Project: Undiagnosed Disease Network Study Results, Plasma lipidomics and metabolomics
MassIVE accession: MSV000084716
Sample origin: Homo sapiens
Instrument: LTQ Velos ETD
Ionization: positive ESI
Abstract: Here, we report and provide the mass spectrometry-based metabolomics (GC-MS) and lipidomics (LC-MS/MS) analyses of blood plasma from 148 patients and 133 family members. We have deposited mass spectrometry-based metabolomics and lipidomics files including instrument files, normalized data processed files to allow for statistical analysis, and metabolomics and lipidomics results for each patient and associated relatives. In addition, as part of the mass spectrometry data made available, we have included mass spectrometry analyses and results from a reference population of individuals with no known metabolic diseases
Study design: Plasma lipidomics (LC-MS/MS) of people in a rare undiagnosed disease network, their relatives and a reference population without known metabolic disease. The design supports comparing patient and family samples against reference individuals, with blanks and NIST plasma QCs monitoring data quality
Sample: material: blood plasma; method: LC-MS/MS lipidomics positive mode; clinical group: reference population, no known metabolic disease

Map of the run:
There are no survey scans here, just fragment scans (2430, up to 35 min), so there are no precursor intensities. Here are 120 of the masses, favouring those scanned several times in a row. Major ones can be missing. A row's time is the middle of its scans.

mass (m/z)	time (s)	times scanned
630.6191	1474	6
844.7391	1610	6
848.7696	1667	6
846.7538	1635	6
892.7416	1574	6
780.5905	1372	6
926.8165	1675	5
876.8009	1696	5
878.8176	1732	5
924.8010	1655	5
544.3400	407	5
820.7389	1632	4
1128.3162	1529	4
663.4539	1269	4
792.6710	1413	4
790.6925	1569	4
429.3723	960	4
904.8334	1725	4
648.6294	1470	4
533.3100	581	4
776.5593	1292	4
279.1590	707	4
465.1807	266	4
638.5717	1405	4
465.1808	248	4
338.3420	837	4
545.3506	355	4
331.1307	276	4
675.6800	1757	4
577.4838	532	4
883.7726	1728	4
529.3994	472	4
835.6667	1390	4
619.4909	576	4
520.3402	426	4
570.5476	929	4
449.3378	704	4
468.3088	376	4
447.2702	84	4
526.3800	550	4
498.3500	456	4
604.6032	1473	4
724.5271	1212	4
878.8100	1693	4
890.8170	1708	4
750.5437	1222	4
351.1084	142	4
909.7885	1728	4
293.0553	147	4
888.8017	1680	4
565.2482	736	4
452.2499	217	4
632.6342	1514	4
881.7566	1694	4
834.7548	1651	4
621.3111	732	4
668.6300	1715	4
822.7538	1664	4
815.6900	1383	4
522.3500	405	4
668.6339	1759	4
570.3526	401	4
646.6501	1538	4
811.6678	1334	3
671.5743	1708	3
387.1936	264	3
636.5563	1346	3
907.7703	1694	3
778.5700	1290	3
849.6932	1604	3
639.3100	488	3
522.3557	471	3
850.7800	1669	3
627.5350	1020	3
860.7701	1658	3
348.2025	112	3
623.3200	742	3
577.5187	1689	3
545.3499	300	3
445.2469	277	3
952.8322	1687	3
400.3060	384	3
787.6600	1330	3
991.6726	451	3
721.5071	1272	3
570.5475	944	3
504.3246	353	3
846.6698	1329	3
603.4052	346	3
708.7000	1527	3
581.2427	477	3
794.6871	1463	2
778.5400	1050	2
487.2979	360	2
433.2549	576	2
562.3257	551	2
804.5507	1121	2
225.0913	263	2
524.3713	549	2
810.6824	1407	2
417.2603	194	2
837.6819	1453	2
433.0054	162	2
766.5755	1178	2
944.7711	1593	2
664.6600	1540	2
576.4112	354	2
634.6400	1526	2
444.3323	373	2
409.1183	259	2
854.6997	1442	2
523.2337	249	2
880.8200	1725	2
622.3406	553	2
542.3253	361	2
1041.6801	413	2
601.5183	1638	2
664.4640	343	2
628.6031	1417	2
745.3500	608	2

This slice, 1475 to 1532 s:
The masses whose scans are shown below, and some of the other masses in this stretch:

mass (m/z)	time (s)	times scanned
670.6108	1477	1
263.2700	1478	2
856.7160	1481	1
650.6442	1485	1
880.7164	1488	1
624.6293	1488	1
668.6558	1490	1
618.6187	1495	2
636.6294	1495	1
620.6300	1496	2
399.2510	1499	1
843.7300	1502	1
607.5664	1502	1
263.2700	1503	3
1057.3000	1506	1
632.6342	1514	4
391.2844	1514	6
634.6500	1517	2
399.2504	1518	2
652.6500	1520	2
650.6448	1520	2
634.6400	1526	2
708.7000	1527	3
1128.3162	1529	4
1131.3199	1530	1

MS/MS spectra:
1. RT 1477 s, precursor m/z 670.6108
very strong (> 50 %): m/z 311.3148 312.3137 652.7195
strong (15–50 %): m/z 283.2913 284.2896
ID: The ion is C42H81NNaO3+. Another ion of the same compound would help confirm this.

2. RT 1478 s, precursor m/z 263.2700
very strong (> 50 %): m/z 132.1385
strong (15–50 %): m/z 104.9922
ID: Tentative composition C14H35N2O2+. Confidence 0.74.
Assigned peaks:
- 132.1385 C7H18NO+

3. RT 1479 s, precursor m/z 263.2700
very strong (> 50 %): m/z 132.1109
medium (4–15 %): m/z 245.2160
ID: Tentative composition C14H35N2O2+. A better scan would help confirm this.

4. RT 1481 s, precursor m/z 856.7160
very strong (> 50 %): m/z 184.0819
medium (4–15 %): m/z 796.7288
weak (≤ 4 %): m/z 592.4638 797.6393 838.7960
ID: Tentative composition C50H99NO7P+. A better scan would help confirm this.

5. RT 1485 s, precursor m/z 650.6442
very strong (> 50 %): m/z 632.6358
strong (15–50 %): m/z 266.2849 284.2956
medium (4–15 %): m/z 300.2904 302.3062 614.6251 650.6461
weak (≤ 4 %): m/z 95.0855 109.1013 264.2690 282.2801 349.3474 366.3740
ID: Tentatively the lipid Cer 42:1;O2 (C42H83NO3, [M+H]+). Confidence 0.67.
Assigned peaks:
- 266.2849 C18H36N+
- 284.2956 C18H38NO+
- 300.2904 C18H38NO2+
- 302.3062 C18H40NO2+
- 614.6251 C42H80NO+ (2 H2O lost)
- 632.6358 C42H82NO2+ (H2O lost)
- 650.6461 C42H84NO3+ precursor

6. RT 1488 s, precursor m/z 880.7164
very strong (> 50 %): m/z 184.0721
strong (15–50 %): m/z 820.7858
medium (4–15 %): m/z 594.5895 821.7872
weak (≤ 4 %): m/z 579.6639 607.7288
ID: Level 3: PC O-44:4 | C52H98NO7P | [M+H]+.

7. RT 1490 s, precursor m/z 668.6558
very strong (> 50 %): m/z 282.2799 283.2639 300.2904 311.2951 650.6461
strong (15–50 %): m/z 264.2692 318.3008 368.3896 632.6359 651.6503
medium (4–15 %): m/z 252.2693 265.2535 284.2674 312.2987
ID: Probably Cer 42:0;O3, C42H85NO4, as [M+H]+. Confidence 0.75.
Assigned peaks:
- 252.2693 C17H34N+
- 264.2692 C18H34N+
- 265.2535 C18H33O+
- 282.2799 C18H36NO+
- 283.2639 C18H35O2+
- 300.2904 C18H38NO2+
- 311.2951 C20H39O2+
- 318.3008 C18H40NO3+
- 368.3896 C24H50NO+
- 632.6359 C42H82NO2+ (2 H2O lost)
- 650.6461 C42H84NO3+ (H2O lost)

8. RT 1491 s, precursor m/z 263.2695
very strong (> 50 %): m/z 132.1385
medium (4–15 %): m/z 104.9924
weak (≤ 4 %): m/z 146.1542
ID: Tentative composition C14H35N2O2+. Confidence 0.74.
Assigned peaks:
- 132.1385 C7H18NO+

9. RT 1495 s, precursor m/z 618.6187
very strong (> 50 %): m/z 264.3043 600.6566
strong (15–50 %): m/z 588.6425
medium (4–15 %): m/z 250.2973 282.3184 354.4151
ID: The ion is C41H80NO2+. A better scan would help confirm this. Some main peaks are unassigned, so the spectrum may be mixed.

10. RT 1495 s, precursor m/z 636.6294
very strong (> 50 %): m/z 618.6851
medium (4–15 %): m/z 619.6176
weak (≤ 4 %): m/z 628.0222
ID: Tentative composition C41H82NO3+. A better scan would help confirm this. Some main peaks are unassigned, so the spectrum may be mixed.

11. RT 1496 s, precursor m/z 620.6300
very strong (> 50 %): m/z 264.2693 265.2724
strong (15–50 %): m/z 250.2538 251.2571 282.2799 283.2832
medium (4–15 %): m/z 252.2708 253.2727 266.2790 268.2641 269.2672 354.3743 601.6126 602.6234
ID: Likely inorganic or metal-containing ion. A better scan would help confirm this. Confidence 0.78.

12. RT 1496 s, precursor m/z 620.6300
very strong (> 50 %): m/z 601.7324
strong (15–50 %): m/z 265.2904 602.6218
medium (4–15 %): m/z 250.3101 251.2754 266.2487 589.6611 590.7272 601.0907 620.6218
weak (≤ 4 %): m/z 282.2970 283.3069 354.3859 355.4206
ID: Likely inorganic or metal-containing ion. Confidence 0.80.

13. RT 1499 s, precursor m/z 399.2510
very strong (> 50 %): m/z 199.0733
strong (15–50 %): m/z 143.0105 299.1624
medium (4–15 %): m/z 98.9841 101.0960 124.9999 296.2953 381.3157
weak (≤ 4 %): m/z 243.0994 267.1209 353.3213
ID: Formula C18H39O7P, ion [M+H]+. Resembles Tri(butoxyethyl)phosphate (CCCCOCCOP(=O)(OCCOCCCC)OCCOCCCC) but not peak for peak; possibly an isomer. Compound class: Organic phosphoric acids and derivatives.
Assigned peaks:
- 98.9841 H4O4P+
- 101.0960 C6H13O+
- 124.9999 C2H6O4P+
- 143.0105 C2H8O5P+
- 199.0733 C6H16O5P+
- 243.0994 C8H20O6P+
- 299.1624 C12H28O6P+

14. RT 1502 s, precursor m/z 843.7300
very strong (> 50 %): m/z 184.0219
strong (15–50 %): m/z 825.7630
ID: The ion is C49H100N2O6P+. A better scan would help confirm this. Some main peaks are unassigned, so the spectrum may be mixed.

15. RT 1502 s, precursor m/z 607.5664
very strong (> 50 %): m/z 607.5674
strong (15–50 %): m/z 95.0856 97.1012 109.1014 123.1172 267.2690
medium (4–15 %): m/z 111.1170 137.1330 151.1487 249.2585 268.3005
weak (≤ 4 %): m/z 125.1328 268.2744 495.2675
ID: The ion is C39H75O4+. Confidence 1.00. Likely class: Glycerolipids.
Assigned peaks:
- 95.0856 C7H11+
- 97.1012 C7H13+
- 109.1014 C8H13+
- 111.1170 C8H15+
- 123.1172 C9H15+
- 125.1328 C9H17+
- 137.1330 C10H17+
- 151.1487 C11H19+
- 249.2585 C18H33+
- 267.2690 C18H35O+
- 607.5674 C39H75O4+ precursor

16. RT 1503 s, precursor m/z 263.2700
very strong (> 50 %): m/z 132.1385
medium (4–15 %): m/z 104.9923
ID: Tentative composition C14H35N2O2+. Confidence 0.74.
Assigned peaks:
- 132.1385 C7H18NO+

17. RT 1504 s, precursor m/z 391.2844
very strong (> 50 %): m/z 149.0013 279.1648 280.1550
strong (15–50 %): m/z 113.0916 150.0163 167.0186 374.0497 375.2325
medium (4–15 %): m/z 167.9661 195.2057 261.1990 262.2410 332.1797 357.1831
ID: The ion is C24H39O4+. A better scan would help confirm this. Some main peaks are unassigned, so the spectrum may be mixed.

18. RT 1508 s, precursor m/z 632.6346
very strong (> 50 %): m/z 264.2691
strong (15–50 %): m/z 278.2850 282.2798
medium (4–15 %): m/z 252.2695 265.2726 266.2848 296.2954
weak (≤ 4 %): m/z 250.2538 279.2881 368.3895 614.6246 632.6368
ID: ceramide; Cer 42:1;O2; C42H83NO3; [M+H-H2O]+.
Assigned peaks:
- 252.2695 C17H34N+
- 264.2691 C18H34N+
- 266.2848 C18H36N+
- 278.2850 C19H36N+
- 282.2798 C18H36NO+
- 296.2954 C19H38NO+
- 632.6368 C42H82NO2+ precursor

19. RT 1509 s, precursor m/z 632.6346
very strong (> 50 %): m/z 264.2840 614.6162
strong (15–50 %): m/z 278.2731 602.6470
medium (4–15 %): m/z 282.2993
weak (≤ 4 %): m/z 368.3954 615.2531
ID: The ion is C42H82NO2+. A better scan would help confirm this.

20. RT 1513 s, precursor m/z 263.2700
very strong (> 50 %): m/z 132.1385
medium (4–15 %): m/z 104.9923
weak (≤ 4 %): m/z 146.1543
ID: Tentative composition C14H35N2O2+. Confidence 0.74.
Assigned peaks:
- 132.1385 C7H18NO+

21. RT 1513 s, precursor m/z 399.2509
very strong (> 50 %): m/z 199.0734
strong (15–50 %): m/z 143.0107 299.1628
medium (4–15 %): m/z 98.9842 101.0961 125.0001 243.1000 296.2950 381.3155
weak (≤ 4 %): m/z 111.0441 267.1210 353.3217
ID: Level 3: C18H39O7P | [M+H]+ | Tri(butoxyethyl)phosphate or isomer | CCCCOCCOP(=O)(OCCOCCCC)OCCOCCCC. Class: Organic acids and derivatives / Organic phosphoric acids and derivatives.
Assigned peaks:
- 98.9842 H4O4P+
- 101.0961 C6H13O+
- 125.0001 C2H6O4P+
- 143.0107 C2H8O5P+
- 199.0734 C6H16O5P+
- 243.1000 C8H20O6P+
- 299.1628 C12H28O6P+

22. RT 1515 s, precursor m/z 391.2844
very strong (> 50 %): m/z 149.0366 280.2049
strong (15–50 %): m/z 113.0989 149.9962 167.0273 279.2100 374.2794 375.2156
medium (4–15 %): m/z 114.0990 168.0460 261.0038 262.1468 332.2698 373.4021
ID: Tentative composition C24H39O4+.

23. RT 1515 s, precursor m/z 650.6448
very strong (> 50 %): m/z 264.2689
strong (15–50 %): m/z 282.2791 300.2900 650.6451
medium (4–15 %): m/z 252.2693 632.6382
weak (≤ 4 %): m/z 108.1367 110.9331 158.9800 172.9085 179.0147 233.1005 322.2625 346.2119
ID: Cer 18:1;O2/24:0, C42H83NO3, [M+H]+; ceramide by its class-specific fragments.
Assigned peaks:
- 252.2693 C17H34N+
- 264.2689 C18H34N+
- 282.2791 C18H36NO+
- 300.2900 C18H38NO2+
- 650.6451 C42H84NO3+ precursor

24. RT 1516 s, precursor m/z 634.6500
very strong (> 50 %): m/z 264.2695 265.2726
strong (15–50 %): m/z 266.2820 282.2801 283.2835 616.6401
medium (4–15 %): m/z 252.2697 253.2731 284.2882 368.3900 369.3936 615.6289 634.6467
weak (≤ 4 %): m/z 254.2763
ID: Tentative composition C42H84NO2+.

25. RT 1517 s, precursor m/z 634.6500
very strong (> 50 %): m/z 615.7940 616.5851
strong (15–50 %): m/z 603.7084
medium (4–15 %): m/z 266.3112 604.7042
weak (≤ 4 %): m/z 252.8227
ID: Tentative composition C42H84NO2+. Some main peaks are unassigned, so the spectrum may be mixed.

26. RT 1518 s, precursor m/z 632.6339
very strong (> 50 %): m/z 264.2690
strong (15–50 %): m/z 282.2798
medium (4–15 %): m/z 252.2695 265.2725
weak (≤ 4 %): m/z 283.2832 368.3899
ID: [M+H-H2O]+ of Cer 18:1;O2/24:0, C42H83NO3 (rule-based lipid annotation).
Assigned peaks:
- 252.2695 C17H34N+
- 264.2690 C18H34N+
- 282.2798 C18H36NO+

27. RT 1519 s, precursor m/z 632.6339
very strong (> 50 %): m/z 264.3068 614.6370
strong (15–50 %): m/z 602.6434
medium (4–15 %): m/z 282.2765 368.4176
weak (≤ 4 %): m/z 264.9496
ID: Tentative composition C42H82NO2+. A better scan would help confirm this. Some main peaks are unassigned, so the spectrum may be mixed.

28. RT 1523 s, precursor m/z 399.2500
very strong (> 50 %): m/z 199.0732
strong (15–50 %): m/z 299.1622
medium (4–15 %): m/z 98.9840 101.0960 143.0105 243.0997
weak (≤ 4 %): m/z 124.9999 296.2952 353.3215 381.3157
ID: Level 2: Tri(butoxyethyl)phosphate | C18H39O7P | [M+H]+ | CCCCOCCOP(=O)(OCCOCCCC)OCCOCCCC.
Assigned peaks:
- 98.9840 H4O4P+
- 101.0960 C6H13O+ (*CCOCCCC)
- 124.9999 C2H6O4P+
- 143.0105 C2H8O5P+
- 199.0732 C6H16O5P+
- 243.0997 C8H20O6P+
- 299.1622 C12H28O6P+ (*OP(=O)(OCCOCCCC)OCCOCCCC)

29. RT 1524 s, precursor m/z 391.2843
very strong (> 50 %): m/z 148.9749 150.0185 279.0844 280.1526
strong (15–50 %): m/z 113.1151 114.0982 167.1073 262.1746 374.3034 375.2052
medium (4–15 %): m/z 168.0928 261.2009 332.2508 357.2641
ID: Tentative composition C24H39O4+. Some main peaks are unassigned, so the spectrum may be mixed.

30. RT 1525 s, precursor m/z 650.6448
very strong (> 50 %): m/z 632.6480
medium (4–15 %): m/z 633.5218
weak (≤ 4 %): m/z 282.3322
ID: The ion is C42H84NO3+. A better scan would help confirm this. Some main peaks are unassigned, so the spectrum may be mixed.

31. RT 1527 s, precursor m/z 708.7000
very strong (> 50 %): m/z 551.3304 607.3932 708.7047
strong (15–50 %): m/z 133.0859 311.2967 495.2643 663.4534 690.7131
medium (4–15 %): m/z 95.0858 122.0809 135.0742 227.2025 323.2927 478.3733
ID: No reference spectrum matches. Formula: undetermined. Low-mass fragments fit 133.0859 C6H13O3+, 122.0809 C4H12NO3+, 95.0858 C7H11+.

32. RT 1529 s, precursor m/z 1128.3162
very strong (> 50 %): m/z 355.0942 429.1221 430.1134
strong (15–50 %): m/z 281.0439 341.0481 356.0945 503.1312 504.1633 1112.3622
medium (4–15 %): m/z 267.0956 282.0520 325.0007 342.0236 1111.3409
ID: Likely siloxane background ion. A better scan would help confirm this. Confidence 0.93.

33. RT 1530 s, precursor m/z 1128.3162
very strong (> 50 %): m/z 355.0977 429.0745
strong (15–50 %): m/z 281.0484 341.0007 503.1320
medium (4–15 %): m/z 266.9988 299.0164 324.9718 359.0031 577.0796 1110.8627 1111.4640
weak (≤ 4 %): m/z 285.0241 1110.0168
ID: Likely siloxane background ion. A better scan would help confirm this. Confidence 0.93.

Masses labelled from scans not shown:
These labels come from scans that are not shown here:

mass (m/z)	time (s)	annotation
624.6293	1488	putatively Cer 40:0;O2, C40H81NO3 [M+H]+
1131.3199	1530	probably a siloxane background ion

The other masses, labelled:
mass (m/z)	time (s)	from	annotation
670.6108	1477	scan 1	probably C42H81NNaO3+
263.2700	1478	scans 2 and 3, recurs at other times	tentatively C14H35N2O2+ (perhaps background, or a peak's tail)
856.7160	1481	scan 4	tentatively C50H99NO7P+
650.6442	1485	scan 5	tentatively Cer 42:1;O2, C42H83NO3 [M+H]+
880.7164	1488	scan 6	PC O-44:4, C52H98NO7P [M+H]+
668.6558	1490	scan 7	likely Cer 42:0;O3, C42H85NO4 [M+H]+
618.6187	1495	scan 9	probably C41H80NO2+ (the spectrum may be mixed)
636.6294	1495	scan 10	tentatively C41H82NO3+ (the spectrum may be mixed)
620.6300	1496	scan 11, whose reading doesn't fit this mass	not assigned
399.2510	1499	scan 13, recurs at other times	tentatively Tri(butoxyethyl)phosphate or an isomer, C18H39O7P [M+H]+, usually a lab contaminant (perhaps background, or a peak's tail)
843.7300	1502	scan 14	probably C49H100N2O6P+ (the spectrum may be mixed)
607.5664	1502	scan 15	C39H75O4+
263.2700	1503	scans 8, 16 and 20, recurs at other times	tentatively C14H35N2O2+ (perhaps background, or a peak's tail)
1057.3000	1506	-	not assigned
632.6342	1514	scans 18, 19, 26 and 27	Cer 42:1;O2, C42H83NO3 [M+H-H2O]+
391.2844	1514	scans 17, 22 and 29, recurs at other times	probably C24H39O4+ (the spectrum may be mixed) (perhaps background, or a peak's tail)
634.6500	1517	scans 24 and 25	tentatively C42H84NO2+
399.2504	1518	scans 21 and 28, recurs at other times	putatively Tri(butoxyethyl)phosphate, C18H39O7P [M+H]+, usually a lab contaminant (perhaps background, or a peak's tail)
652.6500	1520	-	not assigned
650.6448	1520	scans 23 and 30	Cer 18:1;O2/24:0, C42H83NO3 [M+H]+
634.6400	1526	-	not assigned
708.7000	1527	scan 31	not assigned
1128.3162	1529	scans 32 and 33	probably a siloxane background ion